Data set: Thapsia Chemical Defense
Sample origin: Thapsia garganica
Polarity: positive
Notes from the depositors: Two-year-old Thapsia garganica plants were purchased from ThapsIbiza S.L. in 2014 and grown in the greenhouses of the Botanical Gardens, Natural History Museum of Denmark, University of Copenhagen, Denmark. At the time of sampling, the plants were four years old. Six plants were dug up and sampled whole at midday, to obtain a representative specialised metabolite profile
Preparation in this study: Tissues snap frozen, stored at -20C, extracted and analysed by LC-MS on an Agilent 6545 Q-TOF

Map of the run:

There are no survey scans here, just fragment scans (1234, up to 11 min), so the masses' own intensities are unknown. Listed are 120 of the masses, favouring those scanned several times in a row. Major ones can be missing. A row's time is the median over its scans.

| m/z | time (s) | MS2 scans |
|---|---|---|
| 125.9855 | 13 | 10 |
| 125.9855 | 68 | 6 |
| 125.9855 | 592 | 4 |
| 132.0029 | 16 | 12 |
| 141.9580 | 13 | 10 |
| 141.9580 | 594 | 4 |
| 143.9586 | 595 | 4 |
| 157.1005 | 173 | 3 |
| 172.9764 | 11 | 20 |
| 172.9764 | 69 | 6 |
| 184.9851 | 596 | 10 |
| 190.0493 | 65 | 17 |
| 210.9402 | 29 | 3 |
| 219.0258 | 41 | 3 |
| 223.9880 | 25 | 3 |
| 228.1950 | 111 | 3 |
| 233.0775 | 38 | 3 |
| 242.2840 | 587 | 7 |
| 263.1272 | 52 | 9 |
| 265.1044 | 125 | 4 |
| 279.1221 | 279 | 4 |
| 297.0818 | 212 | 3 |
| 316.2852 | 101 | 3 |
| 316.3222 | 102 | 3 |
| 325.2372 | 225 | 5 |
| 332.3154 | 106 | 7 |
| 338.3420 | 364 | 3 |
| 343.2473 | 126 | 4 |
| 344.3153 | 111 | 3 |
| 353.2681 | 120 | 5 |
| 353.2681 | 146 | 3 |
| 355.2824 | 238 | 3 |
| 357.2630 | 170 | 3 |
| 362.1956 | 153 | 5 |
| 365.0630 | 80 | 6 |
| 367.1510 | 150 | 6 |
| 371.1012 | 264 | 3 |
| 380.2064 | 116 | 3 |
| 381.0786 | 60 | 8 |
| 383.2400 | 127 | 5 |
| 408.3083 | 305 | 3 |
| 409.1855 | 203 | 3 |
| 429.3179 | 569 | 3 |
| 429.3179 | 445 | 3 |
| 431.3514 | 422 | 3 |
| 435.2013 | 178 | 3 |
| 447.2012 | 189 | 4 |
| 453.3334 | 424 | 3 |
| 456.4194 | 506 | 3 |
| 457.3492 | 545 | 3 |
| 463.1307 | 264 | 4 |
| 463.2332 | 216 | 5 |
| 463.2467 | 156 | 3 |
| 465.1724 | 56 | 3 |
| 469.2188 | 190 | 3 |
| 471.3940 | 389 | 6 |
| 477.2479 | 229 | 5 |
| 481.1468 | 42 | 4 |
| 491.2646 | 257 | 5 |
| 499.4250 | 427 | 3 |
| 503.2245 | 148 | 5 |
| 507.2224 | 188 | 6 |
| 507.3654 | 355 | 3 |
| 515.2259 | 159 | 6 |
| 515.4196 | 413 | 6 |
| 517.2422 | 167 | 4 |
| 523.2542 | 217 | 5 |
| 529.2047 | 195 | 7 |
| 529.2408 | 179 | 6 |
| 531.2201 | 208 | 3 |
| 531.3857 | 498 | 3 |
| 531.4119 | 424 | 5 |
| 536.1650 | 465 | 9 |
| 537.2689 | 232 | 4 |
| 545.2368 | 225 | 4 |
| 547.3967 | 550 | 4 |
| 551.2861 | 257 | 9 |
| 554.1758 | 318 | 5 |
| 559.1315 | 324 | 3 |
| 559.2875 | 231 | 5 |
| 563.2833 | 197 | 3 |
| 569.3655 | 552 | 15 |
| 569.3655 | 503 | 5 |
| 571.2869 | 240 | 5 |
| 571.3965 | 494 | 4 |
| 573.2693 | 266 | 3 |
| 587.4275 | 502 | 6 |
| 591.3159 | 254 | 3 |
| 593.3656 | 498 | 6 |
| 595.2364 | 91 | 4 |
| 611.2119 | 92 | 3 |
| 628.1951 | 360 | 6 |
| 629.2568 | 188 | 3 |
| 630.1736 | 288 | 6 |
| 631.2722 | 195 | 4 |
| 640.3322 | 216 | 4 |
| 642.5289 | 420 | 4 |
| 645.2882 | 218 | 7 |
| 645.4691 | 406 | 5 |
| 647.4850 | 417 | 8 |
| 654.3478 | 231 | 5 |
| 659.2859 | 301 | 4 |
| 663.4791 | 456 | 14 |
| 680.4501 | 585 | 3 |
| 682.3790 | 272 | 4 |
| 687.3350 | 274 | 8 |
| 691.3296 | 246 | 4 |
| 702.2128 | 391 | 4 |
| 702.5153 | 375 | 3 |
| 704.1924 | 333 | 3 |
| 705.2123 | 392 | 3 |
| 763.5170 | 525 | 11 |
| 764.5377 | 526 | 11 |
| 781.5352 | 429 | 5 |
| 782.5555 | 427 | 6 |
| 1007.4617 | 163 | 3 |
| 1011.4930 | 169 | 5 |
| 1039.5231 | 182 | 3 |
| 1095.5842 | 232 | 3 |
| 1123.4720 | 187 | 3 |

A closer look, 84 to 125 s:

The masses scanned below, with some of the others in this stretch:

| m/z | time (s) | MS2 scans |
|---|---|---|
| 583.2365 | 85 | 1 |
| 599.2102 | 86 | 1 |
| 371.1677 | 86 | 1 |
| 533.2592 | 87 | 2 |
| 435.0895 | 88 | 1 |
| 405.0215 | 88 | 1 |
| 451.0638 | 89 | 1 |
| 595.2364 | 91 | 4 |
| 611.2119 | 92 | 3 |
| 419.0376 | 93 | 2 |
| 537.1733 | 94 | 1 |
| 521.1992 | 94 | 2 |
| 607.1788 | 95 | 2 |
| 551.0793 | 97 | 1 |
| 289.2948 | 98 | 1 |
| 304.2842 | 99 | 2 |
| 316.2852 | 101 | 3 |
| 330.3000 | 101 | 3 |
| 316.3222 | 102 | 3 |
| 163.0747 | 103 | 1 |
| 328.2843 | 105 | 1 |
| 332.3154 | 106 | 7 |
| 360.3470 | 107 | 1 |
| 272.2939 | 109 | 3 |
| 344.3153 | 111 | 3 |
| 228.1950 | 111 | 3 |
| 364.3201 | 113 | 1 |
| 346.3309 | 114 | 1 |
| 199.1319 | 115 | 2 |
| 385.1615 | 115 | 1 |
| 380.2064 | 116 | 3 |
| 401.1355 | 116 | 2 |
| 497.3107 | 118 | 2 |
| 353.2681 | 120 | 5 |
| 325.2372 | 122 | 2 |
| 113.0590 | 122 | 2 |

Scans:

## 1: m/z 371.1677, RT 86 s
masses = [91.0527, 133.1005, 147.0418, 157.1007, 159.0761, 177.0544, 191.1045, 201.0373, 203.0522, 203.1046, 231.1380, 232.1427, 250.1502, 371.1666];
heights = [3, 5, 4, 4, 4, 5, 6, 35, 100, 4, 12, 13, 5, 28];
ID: C16H28NaO8+; most likely C16H28O8 as [M+Na]+. No structure assigned. Confidence 0.94.
Fragment ions:
- 133.1005: C10H13+
- 147.0418: C7H8NaO2+
- 177.0544: C10H9O3+
- 191.1045: C10H16NaO2+
- 203.0522: C6H12NaO6+
- 231.1380: C15H19O2+
- 371.1666: C16H28NaO8+ (precursor)

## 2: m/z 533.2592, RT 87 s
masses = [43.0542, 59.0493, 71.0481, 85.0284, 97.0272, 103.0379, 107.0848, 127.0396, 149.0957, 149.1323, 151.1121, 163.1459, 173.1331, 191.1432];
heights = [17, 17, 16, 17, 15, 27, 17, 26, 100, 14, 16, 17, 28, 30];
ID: Best ion formula, uncertain: C25H41O12+. Confidence 0.82.
Fragment ions:
- 43.0542: C3H7+
- 59.0493: C3H7O+
- 71.0481: C4H7O+
- 85.0284: C4H5O2+
- 97.0272: C5H5O2+
- 103.0379: C4H7O3+
- 107.0848: C8H11+
- 127.0396: C6H7O3+
- 149.0957: C10H13O+
- 149.1323: C11H17+
- 151.1121: C10H15O+
- 173.1331: C13H17+
- 191.1432: C13H19O+

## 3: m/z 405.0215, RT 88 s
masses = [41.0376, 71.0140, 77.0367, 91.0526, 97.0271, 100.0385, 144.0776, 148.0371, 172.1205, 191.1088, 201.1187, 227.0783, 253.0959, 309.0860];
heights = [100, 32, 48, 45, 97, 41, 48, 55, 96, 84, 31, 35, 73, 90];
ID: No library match. Formula: undetermined. By mass alone: 100.0385 C4H6NO2+, 41.0376 C3H5+.

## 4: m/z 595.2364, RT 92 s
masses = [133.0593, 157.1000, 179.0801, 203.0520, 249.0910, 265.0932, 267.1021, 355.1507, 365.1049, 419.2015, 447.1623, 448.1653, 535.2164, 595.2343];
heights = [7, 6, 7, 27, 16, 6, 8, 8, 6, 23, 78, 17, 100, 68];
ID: C27H40NaO13+; most likely C27H40O13 as [M+Na]+. No structure assigned. Confidence 0.95. Likely class: Prenol lipids.
Fragment ions:
- 157.1000: C12H13+
- 203.0520: C6H12NaO6+
- 249.0910: C17H13O2+
- 267.1021: C17H15O3+
- 355.1507: C19H24NaO5+
- 419.2015: C21H32NaO7+
- 447.1623: C21H28NaO9+
- 595.2343: C27H40NaO13+ (precursor)

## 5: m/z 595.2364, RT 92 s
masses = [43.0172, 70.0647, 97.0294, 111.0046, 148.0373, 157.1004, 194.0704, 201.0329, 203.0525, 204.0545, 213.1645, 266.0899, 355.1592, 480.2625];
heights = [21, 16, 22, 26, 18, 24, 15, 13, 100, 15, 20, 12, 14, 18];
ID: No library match. Formula: undetermined. By mass alone: 157.1004 C12H13+, 70.0647 C4H8N+, 43.0172 C2H3O+.

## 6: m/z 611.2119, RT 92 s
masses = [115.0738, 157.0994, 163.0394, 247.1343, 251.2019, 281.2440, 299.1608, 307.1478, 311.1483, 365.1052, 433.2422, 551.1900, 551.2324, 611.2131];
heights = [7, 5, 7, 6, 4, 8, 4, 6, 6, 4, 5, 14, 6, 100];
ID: Comes out with scan 4, and together they fit one molecule, C27H40O13, as [M+Na]+ there and [M+K]+ here. Going by this scan only: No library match. Formula: undetermined. Losses from the precursor: C2H4O2 to 551.1900.

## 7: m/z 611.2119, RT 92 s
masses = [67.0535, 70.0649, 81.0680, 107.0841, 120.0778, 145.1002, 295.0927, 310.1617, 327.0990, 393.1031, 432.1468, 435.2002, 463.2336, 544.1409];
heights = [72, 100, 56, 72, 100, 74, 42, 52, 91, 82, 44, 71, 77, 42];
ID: Elutes with scan 4, and together they fit one molecule, C27H40O13, as [M+Na]+ there and [M+K]+ here. From this scan alone: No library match. Formula: undetermined. By mass alone: 145.1002 C11H13+, 70.0649 C4H8N+, 67.0535 C5H7+.

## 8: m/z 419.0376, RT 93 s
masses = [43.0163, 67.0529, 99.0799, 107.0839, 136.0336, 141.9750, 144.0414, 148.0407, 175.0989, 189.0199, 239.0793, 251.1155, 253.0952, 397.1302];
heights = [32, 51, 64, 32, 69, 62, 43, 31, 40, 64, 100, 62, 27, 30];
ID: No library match. Formula: undetermined.

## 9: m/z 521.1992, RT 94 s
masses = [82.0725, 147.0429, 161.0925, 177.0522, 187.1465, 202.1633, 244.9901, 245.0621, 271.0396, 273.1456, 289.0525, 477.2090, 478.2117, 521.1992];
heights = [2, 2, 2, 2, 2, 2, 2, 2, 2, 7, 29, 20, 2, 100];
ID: C24H34NaO11+; most likely C24H34O11 as [M+Na]+. No structure assigned. Confidence 0.93.
Fragment ions:
- 147.0429: C9H7O2+
- 161.0925: C9H14NaO+
- 177.0522: C8H10NaO3+
- 244.9901: C6H6NaO9+
- 245.0621: C8H14NaO7+
- 477.2090: C23H34NaO9+
- 521.1992: C24H34NaO11+ (precursor)

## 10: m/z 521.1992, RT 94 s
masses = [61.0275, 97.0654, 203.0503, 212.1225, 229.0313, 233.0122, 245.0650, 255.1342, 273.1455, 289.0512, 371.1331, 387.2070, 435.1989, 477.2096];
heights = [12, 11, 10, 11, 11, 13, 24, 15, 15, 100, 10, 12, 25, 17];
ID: Best ion formula, uncertain: C24H34NaO11+. Confidence 0.83.
Fragment ions:
- 61.0275: C2H5O2+
- 97.0654: C6H9O+
- 229.0313: C7H10NaO7+
- 245.0650: C10H13O7+
- 255.1342: C15H20NaO2+
- 273.1455: C15H22NaO3+
- 289.0512: C9H14NaO9+
- 371.1331: C17H23O9+
- 477.2096: C23H34NaO9+

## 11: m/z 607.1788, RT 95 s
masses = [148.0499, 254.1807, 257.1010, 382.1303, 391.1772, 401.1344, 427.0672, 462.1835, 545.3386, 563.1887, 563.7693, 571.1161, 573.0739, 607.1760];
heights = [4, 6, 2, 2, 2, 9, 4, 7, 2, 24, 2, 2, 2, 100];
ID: Best ion formula, uncertain: C30H32NaO12+. Confidence 0.59.
Fragment ions:
- 257.1010: C12H17O6+
- 427.0672: C21H15O10+
- 462.1835: C24H30O9+•
- 563.1887: C29H32NaO10+
- 607.1760: C30H32NaO12+ (precursor)

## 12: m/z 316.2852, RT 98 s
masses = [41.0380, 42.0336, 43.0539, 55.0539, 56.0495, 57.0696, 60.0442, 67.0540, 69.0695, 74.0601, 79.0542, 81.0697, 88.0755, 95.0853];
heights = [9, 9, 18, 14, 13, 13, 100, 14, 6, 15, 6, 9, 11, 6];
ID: C18H38NO3+; most likely C18H37NO3 as [M+H]+. No structure assigned. Confidence 0.76.
Fragment ions:
- 41.0380: C3H5+
- 42.0336: C2H4N+
- 43.0539: C3H7+
- 55.0539: C4H7+
- 56.0495: C3H6N+
- 57.0696: C4H9+
- 60.0442: C2H6NO+
- 67.0540: C5H7+
- 69.0695: C5H9+
- 74.0601: C3H8NO+
- 79.0542: C6H7+
- 81.0697: C6H9+
- 88.0755: C4H10NO+
- 95.0853: C7H11+

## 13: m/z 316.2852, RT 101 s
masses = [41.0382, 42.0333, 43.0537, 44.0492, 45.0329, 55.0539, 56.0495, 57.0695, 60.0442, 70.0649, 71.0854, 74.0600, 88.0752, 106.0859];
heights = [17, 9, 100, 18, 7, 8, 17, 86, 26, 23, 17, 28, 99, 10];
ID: C18H38NO3+; most likely C18H37NO3 as [M+H]+. No structure assigned. Confidence 0.77.
Fragment ions:
- 41.0382: C3H5+
- 42.0333: C2H4N+
- 43.0537: C3H7+
- 44.0492: C2H6N+
- 45.0329: C2H5O+
- 55.0539: C4H7+
- 56.0495: C3H6N+
- 57.0695: C4H9+
- 60.0442: C2H6NO+
- 70.0649: C4H8N+
- 71.0854: C5H11+
- 74.0600: C3H8NO+
- 88.0752: C4H10NO+
- 106.0859: C4H12NO2+

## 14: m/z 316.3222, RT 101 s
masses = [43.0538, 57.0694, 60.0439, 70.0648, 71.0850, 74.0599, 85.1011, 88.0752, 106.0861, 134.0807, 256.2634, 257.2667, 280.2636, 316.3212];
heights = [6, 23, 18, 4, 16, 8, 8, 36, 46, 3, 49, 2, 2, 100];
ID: C19H42NO2+; most likely C19H41NO2 as [M+H]+. No structure assigned. Confidence 0.86. Likely class: Organonitrogen compounds.
Fragment ions:
- 43.0538: C3H7+
- 57.0694: C4H9+
- 60.0439: C2H6NO+
- 70.0648: C4H8N+
- 71.0850: C5H11+
- 74.0599: C3H8NO+
- 85.1011: C6H13+
- 88.0752: C4H10NO+
- 106.0861: C4H12NO2+
- 256.2634: C16H34NO+
- 316.3212: C19H42NO2+ (precursor)

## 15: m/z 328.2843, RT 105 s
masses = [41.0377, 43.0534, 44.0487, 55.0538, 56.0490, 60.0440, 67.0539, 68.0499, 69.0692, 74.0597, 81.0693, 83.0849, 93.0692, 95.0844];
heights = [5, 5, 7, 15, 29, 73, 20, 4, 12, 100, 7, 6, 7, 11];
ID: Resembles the [M+H]+ spectrum of 3-hydroxyhexadecanoyl serine (CCCCCCCCCCCCCC(O)CC(=O)NC(CO)C(=O)O, m/z 360.2744); the precursor differs by -O2. Likely C19H37NO3, observed as [M+H]+. Treat the relationship as a lead only.
Fragment ions:
- 55.0538: C4H7+
- 56.0490: C3H6N+
- 60.0440: C2H6NO+
- 67.0539: C5H7+
- 69.0692: C5H9+
- 74.0597: C3H8NO+
- 81.0693: C6H9+
- 83.0849: C6H11+
- 93.0692: C7H9+
- 95.0844: C7H11+

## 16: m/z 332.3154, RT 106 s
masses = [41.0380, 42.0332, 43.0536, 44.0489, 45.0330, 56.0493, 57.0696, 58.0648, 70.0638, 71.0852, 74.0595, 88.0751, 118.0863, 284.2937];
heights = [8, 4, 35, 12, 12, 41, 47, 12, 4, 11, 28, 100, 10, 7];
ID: C19H42NO3+; most likely C19H41NO3 as [M+H]+. No structure assigned. Confidence 0.86. Likely class: Organonitrogen compounds.
Structure candidates for C19H41NO3 [M+H]+, most likely first:
- CCCCCCCCCCCCCCC[N+]([O-])(CCO)CCO (in silico) (0.16)
- not listed (0.84)
Fragment ions:
- 41.0380: C3H5+
- 42.0332: C2H4N+
- 43.0536: C3H7+
- 44.0489: C2H6N+
- 45.0330: C2H5O+
- 56.0493: C3H6N+
- 57.0696: C4H9+
- 58.0648: C3H8N+
- 71.0852: C5H11+
- 74.0595: C3H8NO+
- 88.0751: C4H10NO+
- 118.0863: C5H12NO2+
- 284.2937: C18H38NO+

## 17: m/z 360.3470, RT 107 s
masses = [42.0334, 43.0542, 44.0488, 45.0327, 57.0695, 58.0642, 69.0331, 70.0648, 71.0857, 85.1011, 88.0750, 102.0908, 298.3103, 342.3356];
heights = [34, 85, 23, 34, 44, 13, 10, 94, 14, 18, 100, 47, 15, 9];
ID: The ion is C21H46NO3+. Confidence 0.96. Likely class: Organonitrogen compounds.
Structure candidates for C21H46NO3 [M]+, most likely first:
- CCCCCCCCCCCCCCC[N+](CCO)(CCO)CCO (in silico) (0.15)
- not listed (0.85)
Fragment ions:
- 42.0334: C2H4N+
- 43.0542: C3H7+
- 44.0488: C2H6N+
- 45.0327: C2H5O+
- 57.0695: C4H9+
- 58.0642: C3H8N+
- 69.0331: C4H5O+
- 70.0648: C4H8N+
- 71.0857: C5H11+
- 85.1011: C6H13+
- 88.0750: C4H10NO+
- 102.0908: C5H12NO+
- 298.3103: C19H40NO+
- 342.3356: C21H44NO2+

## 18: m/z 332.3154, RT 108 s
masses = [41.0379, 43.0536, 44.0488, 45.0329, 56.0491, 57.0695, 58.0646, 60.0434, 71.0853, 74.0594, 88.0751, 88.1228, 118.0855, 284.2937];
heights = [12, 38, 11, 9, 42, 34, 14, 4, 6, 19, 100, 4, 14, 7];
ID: C19H42NO3+; most likely C19H41NO3 as [M+H]+. No structure assigned. Confidence 0.86. Likely class: Organonitrogen compounds.
Structure candidates for C19H41NO3 [M+H]+, most likely first:
- CCCCCCCCCCCCCCC[N+]([O-])(CCO)CCO (in silico) (0.16)
- not listed (0.84)
Fragment ions:
- 41.0379: C3H5+
- 43.0536: C3H7+
- 44.0488: C2H6N+
- 45.0329: C2H5O+
- 56.0491: C3H6N+
- 57.0695: C4H9+
- 58.0646: C3H8N+
- 60.0434: C2H6NO+
- 71.0853: C5H11+
- 74.0594: C3H8NO+
- 88.0751: C4H10NO+
- 118.0855: C5H12NO2+
- 284.2937: C18H38NO+

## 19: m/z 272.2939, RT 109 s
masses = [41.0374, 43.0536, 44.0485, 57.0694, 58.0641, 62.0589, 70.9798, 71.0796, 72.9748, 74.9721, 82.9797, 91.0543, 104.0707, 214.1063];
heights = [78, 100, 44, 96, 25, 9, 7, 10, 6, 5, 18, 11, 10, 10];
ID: C17H38NO+; most likely C17H37NO as [M+H]+. No structure assigned. Confidence 0.88.
Structure candidates for C17H37NO [M+H]+, most likely first:
- CCCCCCCCCCCCCC(C)NCCO (in silico) (0.10)
- not listed (0.90)
Fragment ions:
- 41.0374: C3H5+
- 43.0536: C3H7+
- 44.0485: C2H6N+
- 57.0694: C4H9+
- 58.0641: C3H8N+
- 62.0589: C2H8NO+

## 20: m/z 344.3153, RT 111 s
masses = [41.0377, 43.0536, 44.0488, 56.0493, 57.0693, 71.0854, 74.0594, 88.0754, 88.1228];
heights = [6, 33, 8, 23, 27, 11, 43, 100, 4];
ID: C20H42NO3+; most likely C20H41NO3 as [M+H]+. No structure assigned. Confidence 0.83.
Fragment ions:
- 41.0377: C3H5+
- 43.0536: C3H7+
- 44.0488: C2H6N+
- 56.0493: C3H6N+
- 57.0693: C4H9+
- 71.0854: C5H11+
- 74.0594: C3H8NO+
- 88.0754: C4H10NO+

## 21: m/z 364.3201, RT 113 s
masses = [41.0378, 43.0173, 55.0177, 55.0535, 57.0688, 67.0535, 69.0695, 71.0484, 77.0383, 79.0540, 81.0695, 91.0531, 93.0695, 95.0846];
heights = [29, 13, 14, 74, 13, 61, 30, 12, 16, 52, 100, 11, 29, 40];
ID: C23H42NO2+; most likely C23H42NO2 as [M]+. No structure assigned. Confidence 0.90. Likely class: Organonitrogen compounds.
Fragment ions:
- 41.0378: C3H5+
- 43.0173: C2H3O+
- 55.0177: C3H3O+
- 55.0535: C4H7+
- 57.0688: C4H9+
- 67.0535: C5H7+
- 69.0695: C5H9+
- 71.0484: C4H7O+
- 77.0383: C6H5+
- 79.0540: C6H7+
- 81.0695: C6H9+
- 91.0531: C7H7+
- 93.0695: C7H9+
- 95.0846: C7H11+

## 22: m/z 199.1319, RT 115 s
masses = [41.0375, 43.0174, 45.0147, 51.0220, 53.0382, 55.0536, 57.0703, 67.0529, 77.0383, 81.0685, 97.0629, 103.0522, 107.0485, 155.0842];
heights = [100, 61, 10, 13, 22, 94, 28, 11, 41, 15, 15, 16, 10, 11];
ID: C11H19O3+; most likely C11H18O3 as [M+H]+. No structure assigned. Confidence 0.73.
Fragment ions:
- 41.0375: C3H5+
- 43.0174: C2H3O+
- 51.0220: C4H3+
- 53.0382: C4H5+
- 55.0536: C4H7+
- 57.0703: C4H9+
- 67.0529: C5H7+
- 77.0383: C6H5+
- 81.0685: C6H9+
- 107.0485: C7H7O+

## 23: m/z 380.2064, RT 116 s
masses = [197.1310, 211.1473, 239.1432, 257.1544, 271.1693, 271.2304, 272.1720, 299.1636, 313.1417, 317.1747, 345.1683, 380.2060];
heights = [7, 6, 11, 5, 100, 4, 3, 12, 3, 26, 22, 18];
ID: C20H30NO6+; most likely C20H26O6 as [M+NH4]+. No structure assigned. Confidence 0.70.
Structure candidates for C20H26O6 [M+NH4]+, most likely first:
- C=CC1(C)CCC2C(C)(C)C3C=C(CC(=O)OC)C2(OC3=O)C1C(=O)O (0.16)
- gibberellin A25, C=C1CC23CC1CCC2C1(C(=O)O)CCCC(C)(C(=O)O)C1C3C(=O)O (0.09)
- C=C1CC23CC1CCC2C12CC(OC)C(O)C(C)(C(=O)O1)C2C3C(=O)O (0.07)
- not listed (0.68)
Fragment ions:
- 197.1310: C15H17+
- 211.1473: C16H19+
- 239.1432: C17H19O+
- 257.1544: C17H21O2+
- 271.1693: C18H23O2+
- 299.1636: C19H23O3+
- 317.1747: C19H25O4+
- 345.1683: C20H25O5+
- 380.2060: C20H30NO6+ (precursor)

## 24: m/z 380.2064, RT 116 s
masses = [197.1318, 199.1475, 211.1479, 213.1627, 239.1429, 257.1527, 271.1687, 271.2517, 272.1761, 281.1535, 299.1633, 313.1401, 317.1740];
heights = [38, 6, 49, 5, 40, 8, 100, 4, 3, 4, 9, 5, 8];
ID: C20H30NO6+; most likely C20H26O6 as [M+NH4]+. No structure assigned. Confidence 0.77.
Fragment ions:
- 197.1318: C15H17+
- 199.1475: C15H19+
- 211.1479: C16H19+
- 213.1627: C16H21+
- 239.1429: C17H19O+
- 257.1527: C17H21O2+
- 271.1687: C18H23O2+
- 281.1535: C19H21O2+
- 299.1633: C19H23O3+
- 313.1401: C19H21O4+
- 317.1740: C19H25O4+

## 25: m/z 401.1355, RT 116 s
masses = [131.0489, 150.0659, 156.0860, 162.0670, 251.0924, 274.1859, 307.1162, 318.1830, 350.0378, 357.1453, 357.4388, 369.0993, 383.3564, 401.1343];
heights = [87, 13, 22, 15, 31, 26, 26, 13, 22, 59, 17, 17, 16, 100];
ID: Comes out with scan 23, and together they fit one molecule, C20H26O6, as [M+NH4]+ there and [M+K]+ here. The ion is then C20H26KO6+.
Fragment ions:
- 131.0489: C9H7O+
- 150.0659: C9H10O2+•
- 162.0670: C10H10O2+•
- 251.0924: C13H15O5+
- 307.1162: C16H19O6+
- 318.1830: C19H26O4+•
- 357.1453: C19H26KO4+
- 401.1343: C20H26KO6+ (precursor)

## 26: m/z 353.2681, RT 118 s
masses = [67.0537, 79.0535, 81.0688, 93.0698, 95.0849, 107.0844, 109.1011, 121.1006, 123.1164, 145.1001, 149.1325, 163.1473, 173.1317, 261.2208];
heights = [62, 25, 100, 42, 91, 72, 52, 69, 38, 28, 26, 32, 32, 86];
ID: Tentatively the lipid MG 18:3 (C21H36O4, [M+H]+). Confidence 0.57.
Fragment ions:
- 67.0537: C5H7+
- 79.0535: C6H7+
- 81.0688: C6H9+
- 93.0698: C7H9+
- 95.0849: C7H11+
- 107.0844: C8H11+
- 109.1011: C8H13+
- 121.1006: C9H13+
- 123.1164: C9H15+
- 145.1001: C11H13+
- 149.1325: C11H17+
- 163.1473: C12H19+
- 173.1317: C13H17+
- 261.2208: C18H29O+

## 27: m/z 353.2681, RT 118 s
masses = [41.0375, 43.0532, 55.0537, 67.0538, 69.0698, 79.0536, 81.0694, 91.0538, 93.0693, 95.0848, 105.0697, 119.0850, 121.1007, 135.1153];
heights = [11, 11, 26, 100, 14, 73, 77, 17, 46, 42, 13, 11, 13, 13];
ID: Likely the lipid MG 18:3 (C21H36O4, [M+H]+). Confidence 0.78.
Fragment ions:
- 41.0375: C3H5+
- 43.0532: C3H7+
- 55.0537: C4H7+
- 67.0538: C5H7+
- 69.0698: C5H9+
- 79.0536: C6H7+
- 81.0694: C6H9+
- 91.0538: C7H7+
- 93.0693: C7H9+
- 95.0848: C7H11+
- 105.0697: C8H9+
- 119.0850: C9H11+
- 121.1007: C9H13+
- 135.1153: C10H15+

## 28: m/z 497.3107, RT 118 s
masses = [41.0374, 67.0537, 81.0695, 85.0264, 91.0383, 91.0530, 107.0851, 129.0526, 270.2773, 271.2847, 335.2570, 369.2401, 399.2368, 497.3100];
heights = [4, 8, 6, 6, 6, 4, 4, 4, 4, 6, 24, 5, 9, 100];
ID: Best ion formula, uncertain: C27H45O8+. Confidence 0.82.
Structure candidates for C27H44O8 [M+H]+, most likely first:
- COC(=O)C1(C)CCCC2(C)C3CCC4C(COC5OC(CO)C(O)C(O)C5O)CC4C3CCC12 (0.15)
- C=CC(=O)OCC(O)COC1CCC(C(C)(C)C2CCC(OCC(O)COC(=O)C=C)CC2)CC1 (0.07)
- CC12CCC(=O)CC1CCC1C2CCC2(C)C(OCCOC3OC(CO)C(O)C(O)C3O)CCC12 (0.04)
- not listed (0.74)
Fragment ions:
- 41.0374: C3H5+
- 67.0537: C5H7+
- 81.0695: C6H9+
- 91.0383: C3H7O3+
- 91.0530: C7H7+
- 107.0851: C8H11+
- 335.2570: C21H35O3+
- 369.2401: C24H33O3+
- 399.2368: C21H35O7+
- 497.3100: C27H45O8+ (precursor)

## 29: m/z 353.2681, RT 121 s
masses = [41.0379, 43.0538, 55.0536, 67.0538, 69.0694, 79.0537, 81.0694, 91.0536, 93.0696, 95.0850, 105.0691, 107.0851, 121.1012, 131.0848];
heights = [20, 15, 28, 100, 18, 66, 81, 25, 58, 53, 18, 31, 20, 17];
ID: Likely the lipid MG 18:3 (C21H36O4, [M+H]+). Confidence 0.78.
Fragment ions:
- 41.0379: C3H5+
- 43.0538: C3H7+
- 55.0536: C4H7+
- 67.0538: C5H7+
- 69.0694: C5H9+
- 79.0537: C6H7+
- 81.0694: C6H9+
- 91.0536: C7H7+
- 93.0696: C7H9+
- 95.0850: C7H11+
- 105.0691: C8H9+
- 107.0851: C8H11+
- 121.1012: C9H13+
- 131.0848: C10H11+

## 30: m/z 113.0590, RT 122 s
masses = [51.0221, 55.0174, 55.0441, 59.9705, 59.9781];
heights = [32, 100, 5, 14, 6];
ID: C6H9O2+; most likely C6H8O2 as [M+H]+. No structure assigned. Confidence 0.71.
Fragment ions:
- 51.0221: C4H3+
- 55.0174: C3H3O+

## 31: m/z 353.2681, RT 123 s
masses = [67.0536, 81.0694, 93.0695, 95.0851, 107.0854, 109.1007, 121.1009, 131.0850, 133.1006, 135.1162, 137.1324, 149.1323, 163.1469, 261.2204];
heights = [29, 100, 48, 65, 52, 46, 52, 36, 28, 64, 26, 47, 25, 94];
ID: Tentatively the lipid MG 18:3 (C21H36O4, [M+H]+). Confidence 0.57.
Fragment ions:
- 67.0536: C5H7+
- 81.0694: C6H9+
- 93.0695: C7H9+
- 95.0851: C7H11+
- 107.0854: C8H11+
- 109.1007: C8H13+
- 121.1009: C9H13+
- 131.0850: C10H11+
- 133.1006: C10H13+
- 135.1162: C10H15+
- 137.1324: C10H17+
- 149.1323: C11H17+
- 163.1469: C12H19+
- 261.2204: C18H29O+

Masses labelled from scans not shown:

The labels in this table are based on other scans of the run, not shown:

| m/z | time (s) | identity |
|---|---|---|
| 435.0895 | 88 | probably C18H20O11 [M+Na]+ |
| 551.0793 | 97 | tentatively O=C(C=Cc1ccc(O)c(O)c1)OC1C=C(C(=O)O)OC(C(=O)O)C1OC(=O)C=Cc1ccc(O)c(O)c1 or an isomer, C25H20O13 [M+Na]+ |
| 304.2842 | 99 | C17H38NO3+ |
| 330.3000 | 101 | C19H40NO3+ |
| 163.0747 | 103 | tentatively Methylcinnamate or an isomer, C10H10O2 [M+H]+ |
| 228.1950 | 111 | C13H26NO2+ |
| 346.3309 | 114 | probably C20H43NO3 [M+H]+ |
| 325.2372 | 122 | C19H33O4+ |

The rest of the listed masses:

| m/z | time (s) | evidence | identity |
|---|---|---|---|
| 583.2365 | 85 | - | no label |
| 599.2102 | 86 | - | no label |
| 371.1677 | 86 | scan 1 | probably C16H28O8 [M+Na]+ |
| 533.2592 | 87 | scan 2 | tentatively C25H41O12+ |
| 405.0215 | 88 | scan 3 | no label |
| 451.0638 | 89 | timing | probably [M+K]+ of the molecule that gives 435.0895 (C18H20O11) |
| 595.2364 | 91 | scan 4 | probably C27H40O13 [M+Na]+ |
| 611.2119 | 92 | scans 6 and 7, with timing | probably [M+K]+ of the molecule that gives 595.2364 (C27H40O13) |
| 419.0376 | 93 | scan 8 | no label |
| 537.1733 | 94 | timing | probably [M+K]+ of the molecule that gives 521.1992 (C24H34O11) |
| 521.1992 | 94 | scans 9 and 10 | probably C24H34O11 [M+Na]+ |
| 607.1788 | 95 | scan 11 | tentatively C30H32NaO12+ |
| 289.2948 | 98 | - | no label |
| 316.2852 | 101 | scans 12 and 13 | probably C18H37NO3 [M+H]+ |
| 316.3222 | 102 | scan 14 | probably C19H41NO2 [M+H]+ |
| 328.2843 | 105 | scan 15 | probably C19H37NO3 [M+H]+ |
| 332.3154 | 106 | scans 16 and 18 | probably C19H41NO3 [M+H]+ |
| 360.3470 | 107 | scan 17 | C21H46NO3+ |
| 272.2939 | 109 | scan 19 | probably C17H37NO [M+H]+ |
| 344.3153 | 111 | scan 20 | probably C20H41NO3 [M+H]+ |
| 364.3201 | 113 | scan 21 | probably C23H42NO2 [M]+ |
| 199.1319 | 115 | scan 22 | probably C11H18O3 [M+H]+ |
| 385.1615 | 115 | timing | probably [M+Na]+ of the molecule that gives 380.2064 (C20H26O6) |
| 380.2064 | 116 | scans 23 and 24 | probably C20H26O6 [M+NH4]+ |
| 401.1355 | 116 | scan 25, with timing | probably [M+K]+ of the molecule that gives 380.2064 (C20H26O6) |
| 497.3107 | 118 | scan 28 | tentatively C27H45O8+ |
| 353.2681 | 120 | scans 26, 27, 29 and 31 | likely MG 18:3, C21H36O4 [M+H]+ |
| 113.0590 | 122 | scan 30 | probably C6H8O2 [M+H]+ |

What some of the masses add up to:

- At 88 s, 2 masses probably come from one molecule, C18H20O11: 435.0895 [M+Na]+ and 451.0638 [M+K]+.
- At 91 s, 2 masses probably come from one molecule, C27H40O13: 595.2364 [M+Na]+ and 611.2119 [M+K]+.
- At 94 s, 2 masses probably come from one molecule, C24H34O11: 521.1992 [M+Na]+ and 537.1733 [M+K]+.
- At 116 s, 3 masses probably come from one molecule, C20H26O6: 380.2064 [M+NH4]+, 385.1615 [M+Na]+ and 401.1355 [M+K]+.